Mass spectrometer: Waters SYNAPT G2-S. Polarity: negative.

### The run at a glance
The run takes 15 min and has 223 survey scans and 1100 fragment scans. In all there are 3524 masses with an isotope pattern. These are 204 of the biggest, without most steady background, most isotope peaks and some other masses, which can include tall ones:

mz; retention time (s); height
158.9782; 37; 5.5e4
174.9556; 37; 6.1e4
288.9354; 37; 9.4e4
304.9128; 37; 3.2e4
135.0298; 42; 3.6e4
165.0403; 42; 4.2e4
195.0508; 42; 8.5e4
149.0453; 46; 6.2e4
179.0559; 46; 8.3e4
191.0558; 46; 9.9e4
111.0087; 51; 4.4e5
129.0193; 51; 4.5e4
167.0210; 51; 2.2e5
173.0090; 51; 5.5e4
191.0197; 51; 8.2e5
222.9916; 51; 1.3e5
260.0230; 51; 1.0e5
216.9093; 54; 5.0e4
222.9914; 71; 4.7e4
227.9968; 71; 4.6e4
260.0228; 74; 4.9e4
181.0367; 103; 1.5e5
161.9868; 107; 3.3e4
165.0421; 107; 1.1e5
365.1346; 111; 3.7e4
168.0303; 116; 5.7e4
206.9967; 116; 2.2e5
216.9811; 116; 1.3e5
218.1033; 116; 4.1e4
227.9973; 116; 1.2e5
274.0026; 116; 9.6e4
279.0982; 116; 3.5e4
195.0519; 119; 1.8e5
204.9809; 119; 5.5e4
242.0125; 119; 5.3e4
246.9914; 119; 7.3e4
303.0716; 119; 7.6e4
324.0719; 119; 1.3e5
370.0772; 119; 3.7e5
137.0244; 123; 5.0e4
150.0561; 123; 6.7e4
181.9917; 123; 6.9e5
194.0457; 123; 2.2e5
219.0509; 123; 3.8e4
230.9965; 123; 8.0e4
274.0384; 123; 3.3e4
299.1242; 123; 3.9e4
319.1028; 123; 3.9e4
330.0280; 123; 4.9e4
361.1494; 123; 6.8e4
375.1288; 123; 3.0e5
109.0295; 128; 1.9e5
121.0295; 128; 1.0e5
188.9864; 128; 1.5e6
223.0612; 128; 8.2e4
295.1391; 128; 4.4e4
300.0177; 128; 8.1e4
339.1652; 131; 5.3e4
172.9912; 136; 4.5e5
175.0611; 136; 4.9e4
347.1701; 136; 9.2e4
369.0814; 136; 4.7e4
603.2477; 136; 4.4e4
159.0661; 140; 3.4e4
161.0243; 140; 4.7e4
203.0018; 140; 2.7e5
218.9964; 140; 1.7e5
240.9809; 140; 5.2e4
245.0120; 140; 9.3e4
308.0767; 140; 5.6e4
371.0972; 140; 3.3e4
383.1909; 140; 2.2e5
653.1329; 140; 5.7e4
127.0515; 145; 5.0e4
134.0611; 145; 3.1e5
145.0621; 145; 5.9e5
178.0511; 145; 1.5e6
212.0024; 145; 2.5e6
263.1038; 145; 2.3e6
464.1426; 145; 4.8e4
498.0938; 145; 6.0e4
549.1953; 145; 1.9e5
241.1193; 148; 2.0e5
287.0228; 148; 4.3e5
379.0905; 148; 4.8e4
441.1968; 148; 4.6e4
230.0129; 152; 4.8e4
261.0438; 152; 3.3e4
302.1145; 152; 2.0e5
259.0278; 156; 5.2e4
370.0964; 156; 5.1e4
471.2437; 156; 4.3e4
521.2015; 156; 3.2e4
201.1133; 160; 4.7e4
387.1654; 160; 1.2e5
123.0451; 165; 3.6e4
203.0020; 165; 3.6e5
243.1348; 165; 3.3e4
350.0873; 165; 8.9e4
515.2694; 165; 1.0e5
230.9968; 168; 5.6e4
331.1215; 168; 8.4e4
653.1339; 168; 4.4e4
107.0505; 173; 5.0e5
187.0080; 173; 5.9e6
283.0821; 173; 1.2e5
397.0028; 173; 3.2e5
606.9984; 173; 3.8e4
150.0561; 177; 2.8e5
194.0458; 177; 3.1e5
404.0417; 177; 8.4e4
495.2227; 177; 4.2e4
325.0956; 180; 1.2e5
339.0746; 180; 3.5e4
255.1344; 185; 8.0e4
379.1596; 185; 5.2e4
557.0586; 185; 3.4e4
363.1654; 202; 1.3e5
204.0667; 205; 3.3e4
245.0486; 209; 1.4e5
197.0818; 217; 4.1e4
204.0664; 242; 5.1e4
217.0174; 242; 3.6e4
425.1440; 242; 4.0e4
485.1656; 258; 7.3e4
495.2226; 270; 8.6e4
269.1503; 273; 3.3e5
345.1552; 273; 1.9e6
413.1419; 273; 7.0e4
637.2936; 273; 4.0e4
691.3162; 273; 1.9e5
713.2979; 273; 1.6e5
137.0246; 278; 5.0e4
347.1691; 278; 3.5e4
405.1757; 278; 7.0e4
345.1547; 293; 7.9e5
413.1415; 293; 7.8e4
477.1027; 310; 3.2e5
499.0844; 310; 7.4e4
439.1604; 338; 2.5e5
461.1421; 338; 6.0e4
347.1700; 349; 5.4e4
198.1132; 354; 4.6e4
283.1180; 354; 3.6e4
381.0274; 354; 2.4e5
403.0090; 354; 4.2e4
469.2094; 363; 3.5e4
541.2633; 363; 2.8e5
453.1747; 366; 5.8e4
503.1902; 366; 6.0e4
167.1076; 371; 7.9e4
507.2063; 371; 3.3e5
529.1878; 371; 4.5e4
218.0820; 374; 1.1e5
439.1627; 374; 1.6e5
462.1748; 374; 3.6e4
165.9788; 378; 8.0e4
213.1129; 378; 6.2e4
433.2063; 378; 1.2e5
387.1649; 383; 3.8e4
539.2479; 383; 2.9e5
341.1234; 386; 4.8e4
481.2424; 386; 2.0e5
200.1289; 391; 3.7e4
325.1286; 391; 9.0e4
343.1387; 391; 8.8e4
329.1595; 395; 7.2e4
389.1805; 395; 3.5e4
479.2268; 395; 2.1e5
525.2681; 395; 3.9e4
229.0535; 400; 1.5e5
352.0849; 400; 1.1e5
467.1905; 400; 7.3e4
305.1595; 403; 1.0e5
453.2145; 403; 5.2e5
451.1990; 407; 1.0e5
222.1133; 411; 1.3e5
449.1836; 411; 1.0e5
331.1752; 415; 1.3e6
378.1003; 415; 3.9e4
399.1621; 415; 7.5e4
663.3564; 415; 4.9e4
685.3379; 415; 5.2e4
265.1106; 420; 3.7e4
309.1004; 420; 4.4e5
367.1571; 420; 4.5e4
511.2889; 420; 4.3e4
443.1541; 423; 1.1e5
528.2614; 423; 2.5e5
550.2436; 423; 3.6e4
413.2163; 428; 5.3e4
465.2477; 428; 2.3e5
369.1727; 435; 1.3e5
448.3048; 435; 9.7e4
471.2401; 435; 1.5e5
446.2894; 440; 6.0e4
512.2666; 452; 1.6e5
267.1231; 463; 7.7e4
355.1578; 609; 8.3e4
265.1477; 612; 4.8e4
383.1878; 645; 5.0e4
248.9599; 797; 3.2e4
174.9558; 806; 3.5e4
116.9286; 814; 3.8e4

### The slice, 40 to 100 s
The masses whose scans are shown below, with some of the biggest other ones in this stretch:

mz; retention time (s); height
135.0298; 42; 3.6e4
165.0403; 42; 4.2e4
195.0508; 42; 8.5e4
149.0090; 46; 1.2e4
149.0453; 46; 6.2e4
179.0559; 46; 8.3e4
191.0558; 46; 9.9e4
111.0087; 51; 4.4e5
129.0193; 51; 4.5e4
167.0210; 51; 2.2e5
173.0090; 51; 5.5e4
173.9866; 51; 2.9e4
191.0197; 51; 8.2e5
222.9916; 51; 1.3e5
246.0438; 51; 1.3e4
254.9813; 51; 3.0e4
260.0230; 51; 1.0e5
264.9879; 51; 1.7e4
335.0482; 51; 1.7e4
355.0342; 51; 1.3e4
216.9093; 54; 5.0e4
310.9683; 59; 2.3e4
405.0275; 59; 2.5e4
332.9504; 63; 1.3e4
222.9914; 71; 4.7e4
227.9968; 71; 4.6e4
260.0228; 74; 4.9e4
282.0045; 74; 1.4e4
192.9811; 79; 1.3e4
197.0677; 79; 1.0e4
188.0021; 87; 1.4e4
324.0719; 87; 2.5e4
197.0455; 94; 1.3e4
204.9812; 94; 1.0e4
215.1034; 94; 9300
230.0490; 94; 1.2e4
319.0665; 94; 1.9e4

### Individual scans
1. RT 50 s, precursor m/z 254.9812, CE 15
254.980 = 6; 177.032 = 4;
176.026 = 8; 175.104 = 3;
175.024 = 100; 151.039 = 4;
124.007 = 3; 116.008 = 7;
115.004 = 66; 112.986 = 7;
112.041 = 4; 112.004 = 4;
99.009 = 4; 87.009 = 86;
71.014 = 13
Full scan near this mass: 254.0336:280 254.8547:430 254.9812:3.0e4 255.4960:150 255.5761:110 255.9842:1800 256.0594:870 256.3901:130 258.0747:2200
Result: Likely formula C6H8O9S ([M-H]-, ion C6H7O9S-).
Ranked candidates for C6H8O9S [M-H]-:
ascorbic acid 2-sulfate, O=C1OC(C(O)CO)C(O)=C1OS(=O)(=O)O: 16%
Ascorbic acid 3-sulfate, O=C1OC(C(O)CO)C(OS(=O)(=O)O)=C1O: 13%
other: 71%
Annotated peaks:
m/z 254.980 precursor
m/z 175.024 C6H7O6- (SO3 lost)
m/z 115.004 C4H3O4-
m/z 87.009 C3H3O3-
m/z 71.014 C3H3O2-

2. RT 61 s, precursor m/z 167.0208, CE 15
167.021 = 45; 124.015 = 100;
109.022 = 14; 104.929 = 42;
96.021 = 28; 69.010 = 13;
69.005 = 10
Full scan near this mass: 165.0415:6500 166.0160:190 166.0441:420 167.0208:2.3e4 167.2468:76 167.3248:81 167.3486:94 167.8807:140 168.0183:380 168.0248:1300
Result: [M-H]- of C5H4N4O3; best candidate, uncertain: Uric acid, O=c1[nH]c(=O)c2[nH]c(O)nc2[nH]1.
Ranked candidates for C5H4N4O3 [M-H]-:
Uric acid, O=c1[nH]c(=O)c2[nH]c(O)nc2[nH]1: 59%
7-hydroxy-3,9-dihydropurine-2,8-dione, O=c1ncc2c([nH]1)[nH]c(=O)n2O: 6%
2,4-dihydro-1H-pyrazolo[4,3-d]pyrimidine-3,5,7-trione, O=c1[nH]c(=O)c2[nH][nH]c(=O)c2[nH]1: 5%
9-hydroxy-3H-purine-2,6-dione, O=c1[nH]c(=O)c2ncn(O)c2[nH]1: 4%
7-hydroxy-3H-purine-2,6-dione, O=c1[nH]c(=O)c2c(ncn2O)[nH]1: 4%
other: 22%
Annotated peaks:
m/z 167.021 precursor
m/z 124.015 C4H2N3O2- (HNCO lost)
m/z 96.021 C3H2N3O- (C2HNO2 lost)
m/z 69.010 C2HN2O- (C3H2N2O2 lost)

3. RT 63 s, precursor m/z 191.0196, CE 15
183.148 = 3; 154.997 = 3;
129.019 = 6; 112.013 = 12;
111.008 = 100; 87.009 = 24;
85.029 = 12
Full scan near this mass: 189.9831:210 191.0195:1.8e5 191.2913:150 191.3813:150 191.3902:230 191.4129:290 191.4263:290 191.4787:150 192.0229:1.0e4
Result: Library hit: Citric acid; C6H8O7; [M-H]-; O=C(O)CC(O)(CC(=O)O)C(=O)O. Isomers are not excluded. (Carboxylic acids and derivatives).
Annotated peaks:
m/z 129.019 C5H5O4- (CH2O3 lost)
m/z 111.008 C5H3O3- (CH4O4 lost)
m/z 87.009 C3H3O3-
m/z 85.029 C4H5O2-

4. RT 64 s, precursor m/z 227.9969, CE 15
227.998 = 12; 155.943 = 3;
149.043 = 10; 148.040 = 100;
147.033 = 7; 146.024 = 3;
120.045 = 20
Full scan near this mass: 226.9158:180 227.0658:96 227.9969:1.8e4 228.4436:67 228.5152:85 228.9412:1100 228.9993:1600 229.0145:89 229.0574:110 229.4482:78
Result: Likely formula C8H7NO5S ([M-H]-, ion C8H6NO5S-).
Ranked candidates for C8H7NO5S [M-H]-:
(2-oxo-1,3-dihydroindol-5-yl) hydrogen sulfate, O=C1Cc2cc(OS(=O)(=O)O)ccc2N1: 22%
(5-hydroxy-1H-indol-6-yl) hydrogen sulfate, O=S(=O)(O)Oc1cc2[nH]ccc2cc1O: 7%
O=C1Cc2ccc(OS(=O)(=O)O)cc2N1 (in silico): 4%
other: 67%
Annotated peaks:
m/z 227.998 precursor
m/z 148.040 C8H6NO2- (SO3 lost)
m/z 120.045 C7H6NO-

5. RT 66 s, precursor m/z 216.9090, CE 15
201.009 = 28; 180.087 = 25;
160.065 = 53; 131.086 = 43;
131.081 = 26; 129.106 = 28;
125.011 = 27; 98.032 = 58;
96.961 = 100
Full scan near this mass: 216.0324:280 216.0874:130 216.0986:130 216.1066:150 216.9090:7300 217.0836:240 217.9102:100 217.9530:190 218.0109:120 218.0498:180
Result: Likely inorganic or metal-containing ion. This scan alone may not settle the call.

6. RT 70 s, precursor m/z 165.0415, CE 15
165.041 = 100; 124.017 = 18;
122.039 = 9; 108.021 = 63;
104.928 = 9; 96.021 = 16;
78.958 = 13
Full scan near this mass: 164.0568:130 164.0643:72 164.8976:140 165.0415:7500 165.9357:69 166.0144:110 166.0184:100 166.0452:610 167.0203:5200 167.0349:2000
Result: Likely formula C6H6N4O2 ([M-H]-, ion C6H5N4O2-).
Ranked candidates for C6H6N4O2 [M-H]-:
1-Methylxanthine, Cn1c(=O)[nH]c2nc[nH]c2c1=O: 15%
1-methyl-7,9-dihydropurine-6,8-dione, Cn1cnc2[nH]c(=O)[nH]c2c1=O: 5%
other: 80%
Annotated peaks:
m/z 165.041 precursor
m/z 124.017 C4H2N3O2- (C2H3N lost)
m/z 108.021 C4H2N3O- (C2H3NO lost)
m/z 96.021 C3H2N3O- (C3H3NO lost)

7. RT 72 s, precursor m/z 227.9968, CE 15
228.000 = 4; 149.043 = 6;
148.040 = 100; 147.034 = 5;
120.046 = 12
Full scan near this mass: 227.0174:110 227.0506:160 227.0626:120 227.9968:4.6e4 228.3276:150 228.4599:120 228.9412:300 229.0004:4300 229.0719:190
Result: Likely formula C8H7NO5S ([M-H]-, ion C8H6NO5S-).
Ranked candidates for C8H7NO5S [M-H]-:
(2-oxo-1,3-dihydroindol-5-yl) hydrogen sulfate, O=C1Cc2cc(OS(=O)(=O)O)ccc2N1: 22%
(5-hydroxy-1H-indol-6-yl) hydrogen sulfate, O=S(=O)(O)Oc1cc2[nH]ccc2cc1O: 7%
O=C1Cc2ccc(OS(=O)(=O)O)cc2N1 (in silico): 4%
other: 67%
Annotated peaks:
m/z 228.000 precursor
m/z 148.040 C8H6NO2- (SO3 lost)
m/z 120.046 C7H6NO-

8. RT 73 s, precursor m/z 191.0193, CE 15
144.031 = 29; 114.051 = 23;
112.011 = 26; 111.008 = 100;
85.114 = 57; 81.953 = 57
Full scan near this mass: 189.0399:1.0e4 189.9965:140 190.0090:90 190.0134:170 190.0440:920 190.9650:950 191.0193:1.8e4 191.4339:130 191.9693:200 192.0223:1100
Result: Likely formula C6H8O7 ([M-H]-, ion C6H7O7-). Much of the strong signal is not assigned to this ion.

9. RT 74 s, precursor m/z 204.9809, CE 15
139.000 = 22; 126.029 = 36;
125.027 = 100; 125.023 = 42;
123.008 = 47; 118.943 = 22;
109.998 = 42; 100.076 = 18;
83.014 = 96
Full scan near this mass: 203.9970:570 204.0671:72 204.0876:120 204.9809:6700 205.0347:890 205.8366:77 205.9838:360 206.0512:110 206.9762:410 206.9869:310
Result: Best ion formula, uncertain: C6H5O6S-. Much of the strong signal is not assigned to this ion.

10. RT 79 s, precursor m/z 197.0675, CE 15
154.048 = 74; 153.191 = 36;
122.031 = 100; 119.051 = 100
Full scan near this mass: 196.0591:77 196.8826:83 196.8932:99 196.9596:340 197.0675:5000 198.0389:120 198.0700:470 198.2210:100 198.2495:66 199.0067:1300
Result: The ion is C7H9N4O3-. Possibly formed in the source. Much of the strong signal is not assigned to this ion.

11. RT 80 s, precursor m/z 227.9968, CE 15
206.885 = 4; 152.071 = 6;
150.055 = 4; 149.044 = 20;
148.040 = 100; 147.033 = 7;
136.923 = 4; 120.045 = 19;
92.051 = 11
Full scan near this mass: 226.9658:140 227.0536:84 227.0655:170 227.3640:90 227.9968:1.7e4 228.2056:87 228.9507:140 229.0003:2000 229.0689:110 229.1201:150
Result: Likely formula C8H7NO5S ([M-H]-, ion C8H6NO5S-). This scan alone may not settle the call.
Ranked candidates for C8H7NO5S [M-H]-:
3-hydroxyindolin-2-one sulfate, O=S(=O)(O)OC1C(O)=Nc2ccccc21: 12%
(2-oxo-1,3-dihydroindol-5-yl) hydrogen sulfate, O=C1Cc2cc(OS(=O)(=O)O)ccc2N1: 5%
(5-hydroxy-1H-indol-6-yl) hydrogen sulfate, O=S(=O)(O)Oc1cc2[nH]ccc2cc1O: 3%
other: 80%
Annotated peaks:
m/z 148.040 C8H6NO2- (SO3 lost)
m/z 120.045 C7H6NO-
m/z 92.051 C6H6N-

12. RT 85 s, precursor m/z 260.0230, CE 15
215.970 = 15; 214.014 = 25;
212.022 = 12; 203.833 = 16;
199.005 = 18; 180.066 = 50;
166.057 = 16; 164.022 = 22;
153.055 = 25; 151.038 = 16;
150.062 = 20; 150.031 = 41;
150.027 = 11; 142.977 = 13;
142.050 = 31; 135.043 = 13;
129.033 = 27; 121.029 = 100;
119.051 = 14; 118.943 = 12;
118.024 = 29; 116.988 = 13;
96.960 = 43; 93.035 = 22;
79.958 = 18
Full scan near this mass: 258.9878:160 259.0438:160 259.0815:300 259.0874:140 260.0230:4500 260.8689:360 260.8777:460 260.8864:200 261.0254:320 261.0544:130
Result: [M-H]- of C9H11NO6S; best candidate, uncertain: tyrosine O-sulfate, NC(Cc1ccc(OS(=O)(=O)O)cc1)C(=O)O. Class: Carboxylic acids and derivatives. This scan alone may not settle the call.
Ranked candidates for C9H11NO6S [M-H]-:
tyrosine O-sulfate, NC(Cc1ccc(OS(=O)(=O)O)cc1)C(=O)O: 70%
other: 30%
Annotated peaks:
m/z 180.066 C9H10NO3- (SO3 lost)
m/z 153.055 C8H9O3-
m/z 142.050 C6H8NO3-
m/z 121.029 C7H5O2-
m/z 119.051 C8H7O-
m/z 96.960 HO4S-
m/z 93.035 C6H5O-

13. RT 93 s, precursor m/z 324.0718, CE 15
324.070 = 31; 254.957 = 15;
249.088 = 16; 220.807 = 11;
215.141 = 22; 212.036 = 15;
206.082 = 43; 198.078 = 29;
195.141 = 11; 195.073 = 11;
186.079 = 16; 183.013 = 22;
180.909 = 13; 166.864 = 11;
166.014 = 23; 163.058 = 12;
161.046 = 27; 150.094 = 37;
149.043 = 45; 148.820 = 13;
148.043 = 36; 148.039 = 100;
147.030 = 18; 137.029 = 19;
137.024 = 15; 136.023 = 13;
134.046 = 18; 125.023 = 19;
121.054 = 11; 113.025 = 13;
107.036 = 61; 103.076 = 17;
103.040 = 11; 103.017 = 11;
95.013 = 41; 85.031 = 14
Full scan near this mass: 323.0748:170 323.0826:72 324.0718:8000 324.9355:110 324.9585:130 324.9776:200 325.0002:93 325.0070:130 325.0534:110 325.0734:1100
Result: Best ion formula, uncertain: C14H14NO8-.
Annotated peaks:
m/z 324.070 precursor
m/z 206.082 C11H12NO3-
m/z 166.014 C7H4NO4-
m/z 161.046 C6H9O5-
m/z 148.039 C8H6NO2-
m/z 147.030 C5H7O5-
m/z 137.024 C7H5O3-
m/z 134.046 C4H8NO4-
m/z 113.025 C5H5O3-
m/z 107.036 C3H7O4-
m/z 103.040 C4H7O3-
m/z 95.013 C5H3O2-
m/z 85.031 C4H5O2-

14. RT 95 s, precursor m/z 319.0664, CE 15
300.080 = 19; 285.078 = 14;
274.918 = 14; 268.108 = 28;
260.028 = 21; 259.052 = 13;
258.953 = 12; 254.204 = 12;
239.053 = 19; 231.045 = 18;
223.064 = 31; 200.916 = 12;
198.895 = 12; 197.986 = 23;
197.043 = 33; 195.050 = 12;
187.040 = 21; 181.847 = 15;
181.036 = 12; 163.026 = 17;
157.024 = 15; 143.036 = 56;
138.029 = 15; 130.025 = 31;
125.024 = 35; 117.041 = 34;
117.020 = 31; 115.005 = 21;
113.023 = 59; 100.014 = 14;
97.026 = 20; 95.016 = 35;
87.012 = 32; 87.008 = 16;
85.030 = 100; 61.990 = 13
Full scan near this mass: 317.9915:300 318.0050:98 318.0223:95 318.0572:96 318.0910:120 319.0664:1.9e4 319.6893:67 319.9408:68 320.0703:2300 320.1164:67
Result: Best ion formula, uncertain: C12H15O10-. Much of the strong signal is not assigned to this ion.

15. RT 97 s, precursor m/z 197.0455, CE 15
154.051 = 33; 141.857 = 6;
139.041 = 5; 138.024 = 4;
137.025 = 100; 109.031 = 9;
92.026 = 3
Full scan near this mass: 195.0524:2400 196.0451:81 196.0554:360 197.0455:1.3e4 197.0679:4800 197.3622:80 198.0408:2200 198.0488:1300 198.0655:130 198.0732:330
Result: The ion is C9H9O5-.
Annotated peaks:
m/z 139.041 C7H7O3- (C2H2O2 lost)
m/z 137.025 C7H5O3- (C2H4O2 lost)
m/z 109.031 C6H5O2- (C3H4O3 lost)

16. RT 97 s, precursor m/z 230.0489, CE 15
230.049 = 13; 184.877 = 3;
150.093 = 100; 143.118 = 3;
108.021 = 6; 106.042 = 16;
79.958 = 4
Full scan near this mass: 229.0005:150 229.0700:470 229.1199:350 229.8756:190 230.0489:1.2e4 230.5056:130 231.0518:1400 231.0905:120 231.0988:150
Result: Likely formula C9H13NO4S ([M-H]-, ion C9H12NO4S-). Class: Organic sulfuric acids and derivatives.
Ranked candidates for C9H13NO4S [M-H]-:
CN(C)Cc1cccc(OS(=O)(=O)O)c1 (in silico): 13%
other: 87%
Annotated peaks:
m/z 230.049 precursor
m/z 150.093 C9H12NO- (SO3 lost)

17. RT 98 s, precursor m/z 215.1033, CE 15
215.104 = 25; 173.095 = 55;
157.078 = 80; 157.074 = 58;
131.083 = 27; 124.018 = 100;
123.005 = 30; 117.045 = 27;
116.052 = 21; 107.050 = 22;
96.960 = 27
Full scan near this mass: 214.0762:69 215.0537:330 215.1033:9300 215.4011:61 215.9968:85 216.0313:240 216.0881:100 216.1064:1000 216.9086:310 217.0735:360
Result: [M-H]- of C9H16N2O4; best candidate, uncertain: 2,5-Bis(acetylamino)pentanoic acid, CC(=O)NCCCC(NC(C)=O)C(=O)O.
Ranked candidates for C9H16N2O4 [M-H]-:
2,5-Bis(acetylamino)pentanoic acid, CC(=O)NCCCC(NC(C)=O)C(=O)O: 56%
other: 44%
Annotated peaks:
m/z 215.104 precursor
m/z 173.095 C7H13N2O3- (C2H2O lost)
m/z 131.083 C5H11N2O2- (C4H4O2 lost)
m/z 117.045 C7H5N2-
m/z 116.052 C8H6N-
m/z 107.050 C7H7O-

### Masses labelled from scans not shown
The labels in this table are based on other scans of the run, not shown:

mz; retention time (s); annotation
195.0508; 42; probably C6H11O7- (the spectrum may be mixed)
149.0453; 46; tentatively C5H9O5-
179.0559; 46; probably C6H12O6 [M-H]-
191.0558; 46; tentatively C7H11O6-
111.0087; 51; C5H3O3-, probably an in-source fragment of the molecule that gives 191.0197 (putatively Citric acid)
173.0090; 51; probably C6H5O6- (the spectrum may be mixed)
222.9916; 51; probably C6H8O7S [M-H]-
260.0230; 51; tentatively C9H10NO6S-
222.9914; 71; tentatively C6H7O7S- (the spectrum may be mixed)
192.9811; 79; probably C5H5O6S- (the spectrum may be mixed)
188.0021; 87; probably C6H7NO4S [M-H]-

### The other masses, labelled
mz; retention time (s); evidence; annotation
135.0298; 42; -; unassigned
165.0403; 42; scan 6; probably C6H6N4O2 [M-H]-
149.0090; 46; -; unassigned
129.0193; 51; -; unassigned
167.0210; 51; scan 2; tentatively Uric acid, C5H4N4O3 [M-H]-
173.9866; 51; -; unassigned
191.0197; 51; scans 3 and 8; putatively Citric acid, C6H8O7 [M-H]-
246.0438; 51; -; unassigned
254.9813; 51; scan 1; probably C6H8O9S [M-H]-
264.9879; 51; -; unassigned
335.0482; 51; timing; probably [2M-H]- of the molecule that gives 167.0210 (tentatively Uric acid)
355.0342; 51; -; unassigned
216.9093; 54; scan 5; probably an inorganic or metal-containing ion
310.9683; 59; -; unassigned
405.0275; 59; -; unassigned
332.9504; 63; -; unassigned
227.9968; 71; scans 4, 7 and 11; probably C8H7NO5S [M-H]-
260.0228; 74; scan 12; tentatively tyrosine O-sulfate, C9H11NO6S [M-H]-
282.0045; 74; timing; probably [M+Na-2H]- of the molecule that gives 260.0228 (tentatively tyrosine O-sulfate)
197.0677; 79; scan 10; probably C7H9N4O3- (the spectrum may be mixed)
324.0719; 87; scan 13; tentatively C14H14NO8-
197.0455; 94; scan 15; C9H9O5-
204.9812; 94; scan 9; tentatively C6H5O6S- (the spectrum may be mixed)
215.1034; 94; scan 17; tentatively 2,5-Bis(acetylamino)pentanoic acid, C9H16N2O4 [M-H]-
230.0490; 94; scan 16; probably C9H13NO4S [M-H]-
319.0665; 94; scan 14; tentatively C12H15O10- (the spectrum may be mixed)

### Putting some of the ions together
- At 51 s, 2 masses probably come from one molecule, putatively Citric acid (C6H8O7): 191.0197 [M-H]- and 111.0087 fragment.
- At 51 s, 2 masses probably come from one molecule, tentatively Uric acid (C5H4N4O3): 167.0210 [M-H]- and 335.0482 [2M-H]-.
- At 74 s, 2 masses probably come from one molecule, tentatively tyrosine O-sulfate (C9H11NO6S): 260.0228 [M-H]- and 282.0045 [M+Na-2H]-.